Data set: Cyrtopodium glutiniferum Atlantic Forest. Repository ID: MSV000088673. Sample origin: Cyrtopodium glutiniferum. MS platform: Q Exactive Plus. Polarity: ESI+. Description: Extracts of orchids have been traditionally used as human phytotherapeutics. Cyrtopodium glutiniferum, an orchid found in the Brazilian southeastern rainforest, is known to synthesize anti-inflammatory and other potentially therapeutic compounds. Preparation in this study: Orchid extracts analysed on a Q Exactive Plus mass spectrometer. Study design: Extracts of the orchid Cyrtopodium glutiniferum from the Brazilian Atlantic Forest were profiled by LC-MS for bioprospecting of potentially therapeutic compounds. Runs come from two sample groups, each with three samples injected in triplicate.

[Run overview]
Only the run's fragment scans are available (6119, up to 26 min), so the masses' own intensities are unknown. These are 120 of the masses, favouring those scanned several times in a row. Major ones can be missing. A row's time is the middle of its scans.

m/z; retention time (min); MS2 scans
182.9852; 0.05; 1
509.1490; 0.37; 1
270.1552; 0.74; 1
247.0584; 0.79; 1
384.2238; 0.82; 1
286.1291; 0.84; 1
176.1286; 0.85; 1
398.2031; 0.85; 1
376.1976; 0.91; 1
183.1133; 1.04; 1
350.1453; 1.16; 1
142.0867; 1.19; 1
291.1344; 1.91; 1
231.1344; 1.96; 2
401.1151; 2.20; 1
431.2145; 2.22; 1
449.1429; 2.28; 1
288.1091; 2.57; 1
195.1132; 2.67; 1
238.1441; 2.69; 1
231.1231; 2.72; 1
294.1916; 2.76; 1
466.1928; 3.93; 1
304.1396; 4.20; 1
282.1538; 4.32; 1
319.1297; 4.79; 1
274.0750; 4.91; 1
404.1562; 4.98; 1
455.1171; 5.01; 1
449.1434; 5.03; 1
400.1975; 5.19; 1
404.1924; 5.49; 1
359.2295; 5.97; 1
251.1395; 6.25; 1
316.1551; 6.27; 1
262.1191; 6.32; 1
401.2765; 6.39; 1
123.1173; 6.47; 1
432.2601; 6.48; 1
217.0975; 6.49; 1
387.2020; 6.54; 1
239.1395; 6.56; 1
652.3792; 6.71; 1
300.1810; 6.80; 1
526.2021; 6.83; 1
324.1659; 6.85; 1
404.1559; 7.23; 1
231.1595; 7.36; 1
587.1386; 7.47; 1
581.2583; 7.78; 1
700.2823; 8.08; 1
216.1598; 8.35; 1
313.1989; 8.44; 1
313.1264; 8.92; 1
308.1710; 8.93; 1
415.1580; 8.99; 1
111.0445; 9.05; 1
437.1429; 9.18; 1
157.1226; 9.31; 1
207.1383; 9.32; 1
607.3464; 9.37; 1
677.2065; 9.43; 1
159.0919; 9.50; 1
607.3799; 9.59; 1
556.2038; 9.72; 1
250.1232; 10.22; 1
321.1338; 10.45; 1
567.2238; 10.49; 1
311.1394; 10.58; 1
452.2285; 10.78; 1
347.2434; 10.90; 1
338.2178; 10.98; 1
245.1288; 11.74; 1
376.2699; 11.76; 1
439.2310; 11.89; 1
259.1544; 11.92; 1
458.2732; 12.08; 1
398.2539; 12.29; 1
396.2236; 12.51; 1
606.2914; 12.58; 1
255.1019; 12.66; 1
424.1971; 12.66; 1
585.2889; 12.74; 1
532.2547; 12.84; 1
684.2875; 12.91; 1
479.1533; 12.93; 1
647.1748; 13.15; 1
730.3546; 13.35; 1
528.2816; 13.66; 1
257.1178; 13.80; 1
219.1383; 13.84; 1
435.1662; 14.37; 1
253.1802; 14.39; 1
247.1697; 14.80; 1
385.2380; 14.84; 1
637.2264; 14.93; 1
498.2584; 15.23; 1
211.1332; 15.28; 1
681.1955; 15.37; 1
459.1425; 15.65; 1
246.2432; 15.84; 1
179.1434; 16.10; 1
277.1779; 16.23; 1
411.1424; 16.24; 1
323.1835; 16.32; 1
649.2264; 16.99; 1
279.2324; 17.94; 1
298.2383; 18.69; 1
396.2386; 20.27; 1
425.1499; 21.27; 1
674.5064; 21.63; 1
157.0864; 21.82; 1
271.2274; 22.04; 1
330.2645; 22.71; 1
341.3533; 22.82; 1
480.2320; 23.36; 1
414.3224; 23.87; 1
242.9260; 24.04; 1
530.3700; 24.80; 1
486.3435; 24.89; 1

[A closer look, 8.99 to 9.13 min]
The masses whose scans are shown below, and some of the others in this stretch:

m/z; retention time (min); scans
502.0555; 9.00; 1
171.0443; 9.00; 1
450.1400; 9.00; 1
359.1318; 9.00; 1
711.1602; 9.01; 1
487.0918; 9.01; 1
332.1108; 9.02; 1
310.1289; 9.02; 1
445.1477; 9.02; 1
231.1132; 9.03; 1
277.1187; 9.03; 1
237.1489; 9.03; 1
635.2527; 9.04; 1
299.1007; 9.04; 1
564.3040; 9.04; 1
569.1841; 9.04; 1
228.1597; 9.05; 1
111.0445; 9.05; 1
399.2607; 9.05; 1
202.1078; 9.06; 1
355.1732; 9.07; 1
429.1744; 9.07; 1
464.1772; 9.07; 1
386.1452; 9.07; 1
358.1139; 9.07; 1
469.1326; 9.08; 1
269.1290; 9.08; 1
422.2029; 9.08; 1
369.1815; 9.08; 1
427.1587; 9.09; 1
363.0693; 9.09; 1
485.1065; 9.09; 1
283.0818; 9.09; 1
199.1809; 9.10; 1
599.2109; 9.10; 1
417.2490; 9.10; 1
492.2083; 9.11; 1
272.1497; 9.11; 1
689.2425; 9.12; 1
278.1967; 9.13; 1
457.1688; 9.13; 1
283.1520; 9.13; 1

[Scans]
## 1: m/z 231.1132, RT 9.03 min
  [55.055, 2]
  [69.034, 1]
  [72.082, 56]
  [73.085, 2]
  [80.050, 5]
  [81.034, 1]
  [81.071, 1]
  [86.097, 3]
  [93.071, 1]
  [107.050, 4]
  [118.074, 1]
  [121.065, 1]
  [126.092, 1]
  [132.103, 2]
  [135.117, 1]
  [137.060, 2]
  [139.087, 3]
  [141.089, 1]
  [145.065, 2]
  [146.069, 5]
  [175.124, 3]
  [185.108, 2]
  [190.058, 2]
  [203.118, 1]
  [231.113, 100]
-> Ion formula C13H15N2O2+; adduct and structure open.
Peaks: 231.113: C13H15N2O2+ precursor; 175.124: C11H15N2+ (loss of C2O2); 145.065: C10H9O+ (loss of C3H6N2O); 139.087: C7H11N2O+ (loss of C6H4O); 107.050: C7H7O+ (loss of C6H8N2O); 80.050: C5H6N+ (loss of C8H9NO2); 72.082: C4H10N+ (loss of C9H5NO2)

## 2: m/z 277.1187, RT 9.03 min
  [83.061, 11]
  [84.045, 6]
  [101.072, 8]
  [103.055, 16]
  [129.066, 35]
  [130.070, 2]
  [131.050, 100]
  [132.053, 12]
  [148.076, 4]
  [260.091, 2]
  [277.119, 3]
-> Ion C14H17N2O4+, likely [M+H]+ of C14H16N2O4; structure open.
Structure candidates for C14H16N2O4 [M+H]+, most likely first: NC(=O)CCC(NC(=O)C=Cc1ccccc1)C(=O)O (in silico) 0.20; something else 0.80
Peaks: 277.119: C14H17N2O4+ precursor; 148.076: C9H10NO+ (loss of C5H7NO3); 131.050: C9H7O+ (loss of C5H10N2O3); 129.066: C5H9N2O2+ (loss of C9H8O2); 103.055: C8H7+ (loss of C6H10N2O4); 101.072: C4H9N2O+ (loss of C10H8O3); 84.045: C4H6NO+ (loss of C10H11NO3); 83.061: C4H7N2+ (loss of C10H10O4)

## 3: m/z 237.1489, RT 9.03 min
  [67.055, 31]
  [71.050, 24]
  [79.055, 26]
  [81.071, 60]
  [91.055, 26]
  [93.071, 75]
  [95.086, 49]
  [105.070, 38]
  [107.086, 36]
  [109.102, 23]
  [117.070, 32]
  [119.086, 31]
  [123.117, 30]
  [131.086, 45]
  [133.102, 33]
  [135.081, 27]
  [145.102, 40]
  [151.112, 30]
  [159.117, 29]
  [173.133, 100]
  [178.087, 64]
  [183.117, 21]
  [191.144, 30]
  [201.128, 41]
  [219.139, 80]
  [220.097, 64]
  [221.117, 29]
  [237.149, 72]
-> Ion C14H21O3+, likely [M+H]+ of C14H20O3; structure open.
Peaks: 237.149: C14H21O3+ precursor; 221.117: C13H17O3+ (loss of CH4); 219.139: C14H19O2+ (loss of H2O); 201.128: C14H17O+ (loss of 2 H2O); 191.144: C13H19O+ (loss of CH2O2); 183.117: C14H15+ (loss of 3 H2O); 173.133: C13H17+ (loss of CH2O2 + H2O); 159.117: C12H15+ (loss of C2H6O3); 151.112: C10H15O+ (loss of C4H6O2); 145.102: C11H13+ (loss of C3H8O3); 135.081: C9H11O+ (loss of C5H10O2); 133.102: C10H13+ (loss of C4H8O3); 131.086: C10H11+ (loss of C4H10O3); 123.117: C9H15+ (loss of C5H6O3); 119.086: C9H11+ (loss of C5H10O3); 117.070: C9H9+ (loss of C5H12O3); 109.102: C8H13+ (loss of C6H8O3); 107.086: C8H11+ (loss of C6H10O3); 105.070: C8H9+ (loss of C6H12O3); 95.086: C7H11+ (loss of C7H10O3); 93.071: C7H9+ (loss of C7H12O3); 91.055: C7H7+ (loss of C7H14O3); 81.071: C6H9+ (loss of C8H12O3); 79.055: C6H7+ (loss of C8H14O3); 71.050: C4H7O+ (loss of C10H14O2); 67.055: C5H7+ (loss of C9H14O3)

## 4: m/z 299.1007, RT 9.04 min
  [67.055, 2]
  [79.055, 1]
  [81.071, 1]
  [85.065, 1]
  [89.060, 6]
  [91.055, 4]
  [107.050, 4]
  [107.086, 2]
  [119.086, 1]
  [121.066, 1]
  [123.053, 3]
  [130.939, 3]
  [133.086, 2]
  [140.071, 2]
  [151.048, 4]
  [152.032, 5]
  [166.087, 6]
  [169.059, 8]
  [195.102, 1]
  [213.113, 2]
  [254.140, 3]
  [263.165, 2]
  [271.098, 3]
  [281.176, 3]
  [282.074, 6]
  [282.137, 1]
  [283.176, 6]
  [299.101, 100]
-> Elutes with scan 2, and the two masses fit one molecule, C14H16N2O4, as [M+H]+ there and [M+Na]+ here. That would make the ion C14H16N2NaO4+.
Peaks: 299.101: C14H16N2NaO4+ precursor; 282.074: C14H13NNaO4+ (loss of NH3); 213.113: C12H16NNaO+•; 195.102: C11H15O3+ (loss of C3HN2NaO); 169.059: C5H10N2NaO3+ (loss of C9H6O); 166.087: C9H12NO2+ (loss of C5H4NNaO2); 152.032: C5H7NNaO3+ (loss of C9H9NO); 151.048: C5H8N2NaO2+ (loss of C9H8O2); 140.071: C7H10NO2+ (loss of C7H6NNaO2); 123.053: C4H8N2NaO+ (loss of C10H8O3); 121.066: C8H9O+ (loss of C6H7N2NaO3); 119.086: C9H11+ (loss of C5H5N2NaO4); 107.086: C8H11+ (loss of C6H5N2NaO4); 107.050: C7H7O+ (loss of C7H9N2NaO3); 91.055: C7H7+; 85.065: C5H9O+; 81.071: C6H9+; 79.055: C6H7+; 67.055: C5H7+

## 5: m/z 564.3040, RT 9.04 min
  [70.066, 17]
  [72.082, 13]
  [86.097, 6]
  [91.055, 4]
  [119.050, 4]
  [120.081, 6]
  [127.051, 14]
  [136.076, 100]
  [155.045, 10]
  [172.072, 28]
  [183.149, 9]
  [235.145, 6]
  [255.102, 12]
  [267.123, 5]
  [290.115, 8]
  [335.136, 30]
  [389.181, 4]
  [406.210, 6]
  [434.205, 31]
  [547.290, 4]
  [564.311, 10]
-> Ion C27H42N5O8+, likely [M+H]+ of C27H41N5O8; structure open.
Peaks: 564.311: C27H42N5O8+ precursor; 434.205: C20H28N5O6+ (loss of C7H14O2); 406.210: C19H28N5O5+ (loss of C8H14O3); 290.115: C14H16N3O4+; 255.102: C14H13N3O2+•; 235.145: C13H19N2O2+; 172.072: C6H10N3O3+; 155.045: C6H7N2O3+; 136.076: C8H10NO+; 127.051: C5H7N2O2+; 120.081: C8H10N+; 119.050: C8H7O+; 86.097: C5H12N+; 72.082: C4H10N+; 70.066: C4H8N+

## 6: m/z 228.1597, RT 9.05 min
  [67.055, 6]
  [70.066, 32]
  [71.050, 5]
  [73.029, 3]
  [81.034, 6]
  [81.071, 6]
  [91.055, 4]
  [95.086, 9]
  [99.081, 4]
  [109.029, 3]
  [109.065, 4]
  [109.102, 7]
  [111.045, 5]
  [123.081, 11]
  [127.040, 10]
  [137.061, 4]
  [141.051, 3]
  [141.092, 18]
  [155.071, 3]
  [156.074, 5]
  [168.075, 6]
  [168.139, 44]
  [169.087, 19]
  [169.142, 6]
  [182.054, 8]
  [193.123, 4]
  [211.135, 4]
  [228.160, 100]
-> Ion formula C12H22NO3+; adduct and structure open.
Peaks: 228.160: C12H22NO3+ precursor; 211.135: C12H19O3+ (loss of NH3); 193.123: C12H17O2+ (loss of H2O + NH3); 169.087: C9H13O3+ (loss of C3H9N); 168.139: C10H18NO+ (loss of C2H4O2); 155.071: C8H11O3+ (loss of C4H11N); 141.092: C8H13O2+ (loss of C4H9NO); 127.040: C6H7O3+ (loss of C6H15N); 123.081: C8H11O+ (loss of C4H11NO2); 111.045: C6H7O2+ (loss of C6H15NO); 109.102: C8H13+ (loss of C4H9NO3); 109.065: C7H9O+ (loss of C5H13NO2); 109.029: C6H5O2+; 99.081: C6H11O+ (loss of C6H11NO2); 95.086: C7H11+ (loss of C5H11NO3); 91.055: C7H7+; 81.071: C6H9+ (loss of C6H13NO3); 81.034: C5H5O+ (loss of C7H17NO2); 73.029: C3H5O2+ (loss of C9H17NO); 71.050: C4H7O+ (loss of C8H15NO2); 67.055: C5H7+ (loss of C7H15NO3)

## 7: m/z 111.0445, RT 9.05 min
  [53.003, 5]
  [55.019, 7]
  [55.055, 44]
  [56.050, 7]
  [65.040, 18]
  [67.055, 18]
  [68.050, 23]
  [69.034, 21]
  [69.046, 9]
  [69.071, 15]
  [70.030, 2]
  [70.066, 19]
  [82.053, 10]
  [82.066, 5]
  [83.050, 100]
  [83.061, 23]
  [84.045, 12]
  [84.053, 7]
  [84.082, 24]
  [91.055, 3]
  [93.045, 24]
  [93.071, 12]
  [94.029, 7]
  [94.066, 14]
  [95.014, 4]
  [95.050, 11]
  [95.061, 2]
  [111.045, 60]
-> Losses from the precursor: CO to 83.050, C2H2O to 69.034, CO2 to 67.055, CH2O2 to 65.040. Small ions: 95.050 C6H7O+, 83.050 C5H7O+, 69.034 C4H5O+, 67.055 C5H7+.

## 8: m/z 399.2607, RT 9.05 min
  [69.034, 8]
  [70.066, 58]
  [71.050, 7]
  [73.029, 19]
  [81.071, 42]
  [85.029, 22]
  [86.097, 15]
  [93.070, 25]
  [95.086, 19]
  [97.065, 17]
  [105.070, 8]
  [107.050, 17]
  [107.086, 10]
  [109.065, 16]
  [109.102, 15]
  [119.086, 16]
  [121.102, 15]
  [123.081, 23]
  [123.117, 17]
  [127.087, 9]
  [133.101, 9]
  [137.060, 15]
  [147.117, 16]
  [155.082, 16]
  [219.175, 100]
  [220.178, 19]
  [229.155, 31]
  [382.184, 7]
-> Small ions: 155.082 C7H11N2O2+, 147.117 C11H15+, 127.087 C6H11N2O+, 123.081 C8H11O+, 121.102 C9H13+, 119.086 C9H11+, 109.102 C8H13+, 109.065 C7H9O+, 107.086 C8H11+, 107.050 C7H7O+, 105.070 C8H9+, 97.065 C6H9O+, 95.086 C7H11+, 93.070 C7H9+, 86.097 C5H12N+, 85.029 C4H5O2+, 81.071 C6H9+, 73.029 C3H5O2+, 71.050 C4H7O+, 69.034 C4H5O+. Often a marker: 86.097 (leucine or isoleucine immonium); isomers are possible.

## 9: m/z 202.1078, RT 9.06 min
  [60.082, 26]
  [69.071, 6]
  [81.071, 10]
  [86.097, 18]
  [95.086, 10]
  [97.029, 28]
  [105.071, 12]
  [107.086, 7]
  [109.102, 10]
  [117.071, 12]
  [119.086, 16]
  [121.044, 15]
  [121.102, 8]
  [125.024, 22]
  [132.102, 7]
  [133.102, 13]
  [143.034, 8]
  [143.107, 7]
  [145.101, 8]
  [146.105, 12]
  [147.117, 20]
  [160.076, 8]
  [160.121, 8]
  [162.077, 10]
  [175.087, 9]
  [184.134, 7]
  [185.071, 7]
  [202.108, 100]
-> Ion formula C9H16NO4+; adduct and structure open. This scan alone may not settle the call.
Peaks: 202.108: C9H16NO4+ precursor; 162.077: C6H12NO4+ (loss of C3H4); 143.107: C8H15O2+ (loss of CHNO2); 143.034: C6H7O4+ (loss of C3H9N); 132.102: C6H14NO2+ (loss of C3H2O2); 125.024: C6H5O3+; 109.102: C8H13+ (loss of CH3NO4); 107.086: C8H11+ (loss of CH5NO4); 105.071: C8H9+; 97.029: C5H5O2+ (loss of C4H11NO2); 95.086: C7H11+ (loss of C2H5NO4); 86.097: C5H12N+ (loss of C4H4O4); 81.071: C6H9+ (loss of C3H7NO4); 69.071: C5H9+ (loss of C4H7NO4); 60.082: C3H10N+ (loss of C6H6O4)

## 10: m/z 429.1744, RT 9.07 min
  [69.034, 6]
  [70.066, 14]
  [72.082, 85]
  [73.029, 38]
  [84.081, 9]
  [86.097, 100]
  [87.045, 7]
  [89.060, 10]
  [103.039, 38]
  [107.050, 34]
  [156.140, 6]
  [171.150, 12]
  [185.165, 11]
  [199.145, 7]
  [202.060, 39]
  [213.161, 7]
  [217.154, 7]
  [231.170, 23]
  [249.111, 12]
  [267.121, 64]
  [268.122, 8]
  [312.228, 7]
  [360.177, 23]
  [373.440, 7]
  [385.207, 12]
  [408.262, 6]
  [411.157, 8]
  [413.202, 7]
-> Losses from the precursor: C6H10O5 to 267.121, C6H12O6 to 249.111. Small ions: 107.050 C7H7O+, 103.039 C4H7O3+, 89.060 C4H9O2+, 87.045 C4H7O2+, 86.097 C5H12N+, 84.081 C5H10N+, 73.029 C3H5O2+, 72.082 C4H10N+, 70.066 C4H8N+. Often a marker: 86.097 (leucine or isoleucine immonium); isomers are possible.

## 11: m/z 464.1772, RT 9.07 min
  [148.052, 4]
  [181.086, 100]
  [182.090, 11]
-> Best ion formula, uncertain: C19H30NO12+.
Peaks: 181.086: C10H13O3+

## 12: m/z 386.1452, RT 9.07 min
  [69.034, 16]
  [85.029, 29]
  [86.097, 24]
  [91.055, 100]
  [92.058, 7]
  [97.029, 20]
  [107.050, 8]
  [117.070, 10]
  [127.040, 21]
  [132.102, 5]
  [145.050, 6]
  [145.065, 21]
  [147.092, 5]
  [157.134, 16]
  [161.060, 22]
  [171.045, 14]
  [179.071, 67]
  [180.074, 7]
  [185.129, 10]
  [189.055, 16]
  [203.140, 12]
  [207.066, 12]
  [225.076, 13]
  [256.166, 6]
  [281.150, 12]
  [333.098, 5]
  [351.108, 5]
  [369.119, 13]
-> Ion formula C17H24NO9+; adduct and structure open.
Peaks: 369.119: C17H21O9+ (loss of NH3); 333.098: C17H17O7+ (loss of 2 H2O + NH3); 225.076: C11H13O5+ (loss of C6H11NO4); 207.066: C11H11O4+ (loss of C6H13NO5); 189.055: C11H9O3+ (loss of C6H15NO6); 179.071: C10H11O3+; 171.045: C11H7O2+; 161.060: C10H9O2+; 145.065: C10H9O+; 145.050: C6H9O4+; 127.040: C6H7O3+; 117.070: C9H9+; 107.050: C7H7O+; 97.029: C5H5O2+; 91.055: C7H7+; 85.029: C4H5O2+; 69.034: C4H5O+

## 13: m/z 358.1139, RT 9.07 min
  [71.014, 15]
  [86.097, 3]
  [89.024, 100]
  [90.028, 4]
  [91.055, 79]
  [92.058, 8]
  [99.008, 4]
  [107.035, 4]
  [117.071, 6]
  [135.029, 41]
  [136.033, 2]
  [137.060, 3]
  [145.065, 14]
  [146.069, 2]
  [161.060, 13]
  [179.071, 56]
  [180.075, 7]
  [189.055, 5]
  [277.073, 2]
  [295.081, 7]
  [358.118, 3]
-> Ion formula C15H20NO9+; adduct and structure open.
Peaks: 358.118: C15H20NO9+ precursor; 189.055: C11H9O3+ (loss of C4H11NO6); 179.071: C10H11O3+ (loss of C5H9NO6); 161.060: C10H9O2+ (loss of C5H11NO7); 145.065: C10H9O+; 135.029: C4H7O5+; 117.071: C9H9+; 91.055: C7H7+; 89.024: C3H5O3+; 71.014: C3H3O2+

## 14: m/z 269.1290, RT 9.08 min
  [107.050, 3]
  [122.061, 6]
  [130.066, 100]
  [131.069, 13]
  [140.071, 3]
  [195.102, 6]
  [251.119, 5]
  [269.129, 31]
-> Ion C16H17N2O2+, likely [M+H]+ of C16H16N2O2; structure open.
Peaks: 269.129: C16H17N2O2+ precursor; 251.119: C16H15N2O+ (loss of H2O); 130.066: C9H8N+ (loss of C7H9NO2); 122.061: C7H8NO+ (loss of C9H9NO)

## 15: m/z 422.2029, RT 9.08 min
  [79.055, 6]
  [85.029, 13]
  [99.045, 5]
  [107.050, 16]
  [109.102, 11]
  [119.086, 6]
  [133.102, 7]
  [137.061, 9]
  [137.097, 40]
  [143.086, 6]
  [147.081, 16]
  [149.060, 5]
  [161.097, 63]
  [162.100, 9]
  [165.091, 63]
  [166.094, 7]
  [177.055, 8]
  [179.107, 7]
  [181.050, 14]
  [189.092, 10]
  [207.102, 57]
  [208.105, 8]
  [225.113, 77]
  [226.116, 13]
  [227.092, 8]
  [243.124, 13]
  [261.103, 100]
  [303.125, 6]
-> Ion C18H32NO10+, likely [M+NH4]+ of C18H28O10; structure open.
Peaks: 303.125: C17H19O5+; 243.124: C12H19O5+ (loss of C6H13NO5); 227.092: C11H15O5+ (loss of C7H17NO5); 225.113: C12H17O4+ (loss of C6H15NO6); 207.102: C12H15O3+; 189.092: C12H13O2+; 181.050: C9H9O4+; 179.107: C11H15O2+; 177.055: C10H9O3+; 165.091: C10H13O2+; 161.097: C11H13O+; 149.060: C9H9O2+; 147.081: C10H11O+; 143.086: C11H11+; 137.097: C9H13O+; 137.061: C8H9O2+; 133.102: C10H13+; 119.086: C9H11+; 109.102: C8H13+; 107.050: C7H7O+; 99.045: C5H7O2+; 85.029: C4H5O2+; 79.055: C6H7+

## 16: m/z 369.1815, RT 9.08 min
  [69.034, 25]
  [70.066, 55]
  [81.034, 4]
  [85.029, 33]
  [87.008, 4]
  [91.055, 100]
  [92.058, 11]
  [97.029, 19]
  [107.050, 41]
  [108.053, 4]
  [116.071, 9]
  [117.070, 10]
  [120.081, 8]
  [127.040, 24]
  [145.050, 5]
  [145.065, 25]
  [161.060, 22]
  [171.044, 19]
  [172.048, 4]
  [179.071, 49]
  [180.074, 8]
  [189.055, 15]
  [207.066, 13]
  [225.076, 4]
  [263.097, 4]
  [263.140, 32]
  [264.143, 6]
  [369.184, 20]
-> Ion C21H25N2O4+, likely [M+H]+ of C21H24N2O4; structure open.
Peaks: 369.184: C21H25N2O4+ precursor; 263.140: C14H19N2O3+ (loss of C7H6O); 207.066: C11H11O4+ (loss of C10H14N2); 189.055: C11H9O3+ (loss of C10H16N2O); 179.071: C10H11O3+ (loss of C11H14N2O); 171.044: C11H7O2+ (loss of C10H18N2O2); 161.060: C10H9O2+; 145.065: C10H9O+; 145.050: C6H9O4+; 127.040: C6H7O3+; 120.081: C8H10N+; 117.070: C9H9+; 116.071: C5H10NO2+; 107.050: C7H7O+; 97.029: C5H5O2+; 91.055: C7H7+; 87.008: C3H3O3+; 85.029: C4H5O2+; 81.034: C5H5O+; 70.066: C4H8N+; 69.034: C4H5O+

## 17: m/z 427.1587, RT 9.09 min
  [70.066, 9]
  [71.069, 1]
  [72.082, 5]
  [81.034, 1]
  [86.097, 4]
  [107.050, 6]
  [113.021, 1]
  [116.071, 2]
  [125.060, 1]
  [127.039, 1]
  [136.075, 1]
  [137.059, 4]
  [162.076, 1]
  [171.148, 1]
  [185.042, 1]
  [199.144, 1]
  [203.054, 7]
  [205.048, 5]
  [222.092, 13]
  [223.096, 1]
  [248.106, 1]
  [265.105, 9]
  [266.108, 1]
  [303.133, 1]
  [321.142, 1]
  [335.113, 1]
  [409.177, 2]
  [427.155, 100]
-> Comes out with scan 15, and together they fit one molecule, C18H28O10, as [M+NH4]+ there and [M+Na]+ here. Going by this scan only: Small ions: 127.039 C6H7O3+, 116.071 C5H10NO2+, 107.050 C7H7O+, 86.097 C5H12N+, 81.034 C5H5O+, 72.082 C4H10N+. Often a marker: 86.097 (leucine or isoleucine immonium); isomers are possible.

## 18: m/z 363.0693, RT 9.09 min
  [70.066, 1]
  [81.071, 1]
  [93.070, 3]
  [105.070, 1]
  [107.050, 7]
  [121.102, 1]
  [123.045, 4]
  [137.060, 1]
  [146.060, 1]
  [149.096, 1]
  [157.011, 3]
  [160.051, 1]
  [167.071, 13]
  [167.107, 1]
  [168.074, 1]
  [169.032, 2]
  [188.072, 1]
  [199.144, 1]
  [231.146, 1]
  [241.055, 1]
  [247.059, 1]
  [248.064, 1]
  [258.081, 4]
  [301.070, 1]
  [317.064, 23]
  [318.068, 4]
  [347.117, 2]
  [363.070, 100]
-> Ion C15H16NaO9+, likely [M+Na]+ of C15H16O9; structure open.
Peaks: 363.070: C15H16NaO9+ precursor; 317.064: C14H14NaO7+ (loss of CH2O2); 301.070: C14H14NaO6+ (loss of CH2O3); 247.059: C11H12NaO5+ (loss of C4H4O4); 167.071: C9H11O3+ (loss of C6H5NaO6); 157.011: C4H6NaO5+; 149.096: C10H13O+; 137.060: C8H9O2+; 123.045: C7H7O2+; 121.102: C9H13+; 107.050: C7H7O+; 93.070: C7H9+

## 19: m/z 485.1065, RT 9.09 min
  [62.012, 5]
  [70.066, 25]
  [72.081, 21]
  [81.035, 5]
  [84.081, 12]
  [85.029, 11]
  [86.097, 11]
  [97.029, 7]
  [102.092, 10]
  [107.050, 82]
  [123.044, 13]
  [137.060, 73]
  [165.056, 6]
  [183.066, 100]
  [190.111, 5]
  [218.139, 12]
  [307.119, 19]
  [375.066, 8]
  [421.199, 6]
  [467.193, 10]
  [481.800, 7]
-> Small ions: 107.050 C7H7O+, 102.092 C5H12NO+, 97.029 C5H5O2+, 86.097 C5H12N+, 85.029 C4H5O2+, 84.081 C5H10N+, 72.081 C4H10N+, 70.066 C4H8N+. Often a marker: 70.066 (proline immonium); isomers are possible.

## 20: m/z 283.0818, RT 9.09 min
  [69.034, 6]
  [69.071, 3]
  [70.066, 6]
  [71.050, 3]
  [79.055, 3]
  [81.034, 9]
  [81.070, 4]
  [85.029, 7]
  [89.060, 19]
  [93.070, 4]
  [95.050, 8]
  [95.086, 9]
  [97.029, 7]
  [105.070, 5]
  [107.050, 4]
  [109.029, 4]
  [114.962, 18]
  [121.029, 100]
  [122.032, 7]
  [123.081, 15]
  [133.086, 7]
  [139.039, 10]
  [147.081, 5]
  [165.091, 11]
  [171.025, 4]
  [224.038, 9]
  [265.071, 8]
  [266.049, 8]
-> Ion formula C13H15O7+; adduct and structure open.
Peaks: 165.091: C10H13O2+ (loss of C3H2O5); 147.081: C10H11O+ (loss of C3H4O6); 139.039: C7H7O3+ (loss of C6H8O4); 123.081: C8H11O+ (loss of C5H4O6); 121.029: C7H5O2+ (loss of C6H10O5); 109.029: C6H5O2+ (loss of C7H10O5); 107.050: C7H7O+ (loss of C6H8O6); 105.070: C8H9+ (loss of C5H6O7); 97.029: C5H5O2+ (loss of C8H10O5); 95.086: C7H11+ (loss of C6H4O7); 95.050: C6H7O+ (loss of C7H8O6); 93.070: C7H9+ (loss of C6H6O7); 89.060: C4H9O2+ (loss of C9H6O5); 85.029: C4H5O2+ (loss of C9H10O5); 81.034: C5H5O+; 69.034: C4H5O+

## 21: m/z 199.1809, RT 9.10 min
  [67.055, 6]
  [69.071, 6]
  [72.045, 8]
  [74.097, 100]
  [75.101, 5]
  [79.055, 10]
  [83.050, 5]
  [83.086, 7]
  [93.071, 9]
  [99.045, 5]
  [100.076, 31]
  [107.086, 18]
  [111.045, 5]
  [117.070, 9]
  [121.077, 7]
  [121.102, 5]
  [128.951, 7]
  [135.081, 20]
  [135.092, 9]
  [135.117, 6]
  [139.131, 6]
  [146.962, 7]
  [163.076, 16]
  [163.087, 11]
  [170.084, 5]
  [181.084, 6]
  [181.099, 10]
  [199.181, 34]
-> Ion C11H23N2O+, likely [M+H]+ of C11H22N2O; structure open.
Structure candidates for C11H22N2O [M+H]+, most likely first: 3-cyclohexyl-1,1-diethylurea, CCN(CC)C(=O)NC1CCCCC1 0.37; 1,1-diethyl-3-(1-methylcyclopentyl)urea, CCN(CC)C(=O)NC1(C)CCCC1 0.04; 3-(2-cyclopropylpropan-2-yl)-1,1-diethylurea, CCN(CC)C(=O)NC(C)(C)C1CC1 0.03; something else 0.56
Peaks: 199.181: C11H23N2O+ precursor; 135.117: C10H15+; 121.102: C9H13+; 107.086: C8H11+; 100.076: C5H10NO+ (loss of C6H13N); 93.071: C7H9+; 83.086: C6H11+ (loss of C5H12N2O); 83.050: C5H7O+ (loss of C6H16N2); 79.055: C6H7+; 74.097: C4H12N+ (loss of C7H11NO); 72.045: C3H6NO+ (loss of C8H17N); 69.071: C5H9+ (loss of C6H14N2O); 67.055: C5H7+ (loss of C6H16N2O)

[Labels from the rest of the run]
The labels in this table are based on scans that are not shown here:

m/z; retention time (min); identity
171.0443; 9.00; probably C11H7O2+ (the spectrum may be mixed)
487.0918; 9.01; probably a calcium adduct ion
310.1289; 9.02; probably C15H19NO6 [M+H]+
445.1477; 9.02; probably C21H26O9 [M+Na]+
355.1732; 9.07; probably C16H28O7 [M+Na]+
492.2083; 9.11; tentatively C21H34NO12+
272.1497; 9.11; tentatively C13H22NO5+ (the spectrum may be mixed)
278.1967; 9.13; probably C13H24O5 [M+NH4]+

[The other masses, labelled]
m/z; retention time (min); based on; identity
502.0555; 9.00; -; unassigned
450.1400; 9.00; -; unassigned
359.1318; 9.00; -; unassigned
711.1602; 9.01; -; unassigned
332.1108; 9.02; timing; probably [M+Na]+ of the molecule that gives 310.1289 (C15H19NO6)
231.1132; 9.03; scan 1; C13H15N2O2+
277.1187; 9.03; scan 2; probably C14H16N2O4 [M+H]+
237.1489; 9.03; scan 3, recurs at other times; probably C14H20O3 [M+H]+ (perhaps background, or a peak's tail)
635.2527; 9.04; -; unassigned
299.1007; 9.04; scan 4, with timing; probably [M+Na]+ of the molecule that gives 277.1187 (C14H16N2O4)
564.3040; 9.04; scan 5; probably C27H41N5O8 [M+H]+
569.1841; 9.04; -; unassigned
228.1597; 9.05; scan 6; C12H22NO3+
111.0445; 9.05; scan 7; unassigned
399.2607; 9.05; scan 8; unassigned
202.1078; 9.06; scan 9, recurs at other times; probably C9H16NO4+ (perhaps background, or a peak's tail)
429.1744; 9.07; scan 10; unassigned
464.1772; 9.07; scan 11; tentatively C19H30NO12+
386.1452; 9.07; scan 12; C17H24NO9+
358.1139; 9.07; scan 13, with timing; probably [M+NH4]+ of the molecule that gives 363.0693 (C15H16O9)
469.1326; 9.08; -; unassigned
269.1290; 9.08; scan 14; probably C16H16N2O2 [M+H]+
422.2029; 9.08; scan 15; probably C18H28O10 [M+NH4]+
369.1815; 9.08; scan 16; probably C21H24N2O4 [M+H]+
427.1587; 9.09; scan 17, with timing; probably [M+Na]+ of the molecule that gives 422.2029 (C18H28O10)
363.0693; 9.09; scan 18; probably C15H16O9 [M+Na]+
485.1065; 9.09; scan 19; unassigned
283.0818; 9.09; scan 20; C13H15O7+
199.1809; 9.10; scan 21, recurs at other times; probably C11H22N2O [M+H]+ (perhaps background, or a peak's tail)
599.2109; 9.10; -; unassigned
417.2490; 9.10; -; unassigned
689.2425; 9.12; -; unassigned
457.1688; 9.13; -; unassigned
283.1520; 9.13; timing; probably [M+Na]+ of the molecule that gives 278.1967 (C13H24O5)

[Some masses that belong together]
- At 9.02 min, 2 masses probably come from one molecule, C15H19NO6: 310.1289 [M+H]+ and 332.1108 [M+Na]+.
- At 9.03 min, 2 masses probably come from one molecule, C14H16N2O4: 277.1187 [M+H]+ and 299.1007 [M+Na]+.
- At 9.08 min, 2 masses probably come from one molecule, C18H28O10: 422.2029 [M+NH4]+ and 427.1587 [M+Na]+.
- At 9.09 min, 2 masses probably come from one molecule, C15H16O9: 363.0693 [M+Na]+ and 358.1139 [M+NH4]+.
- At 9.13 min, 2 masses probably come from one molecule, C13H24O5: 278.1967 [M+NH4]+ and 283.1520 [M+Na]+.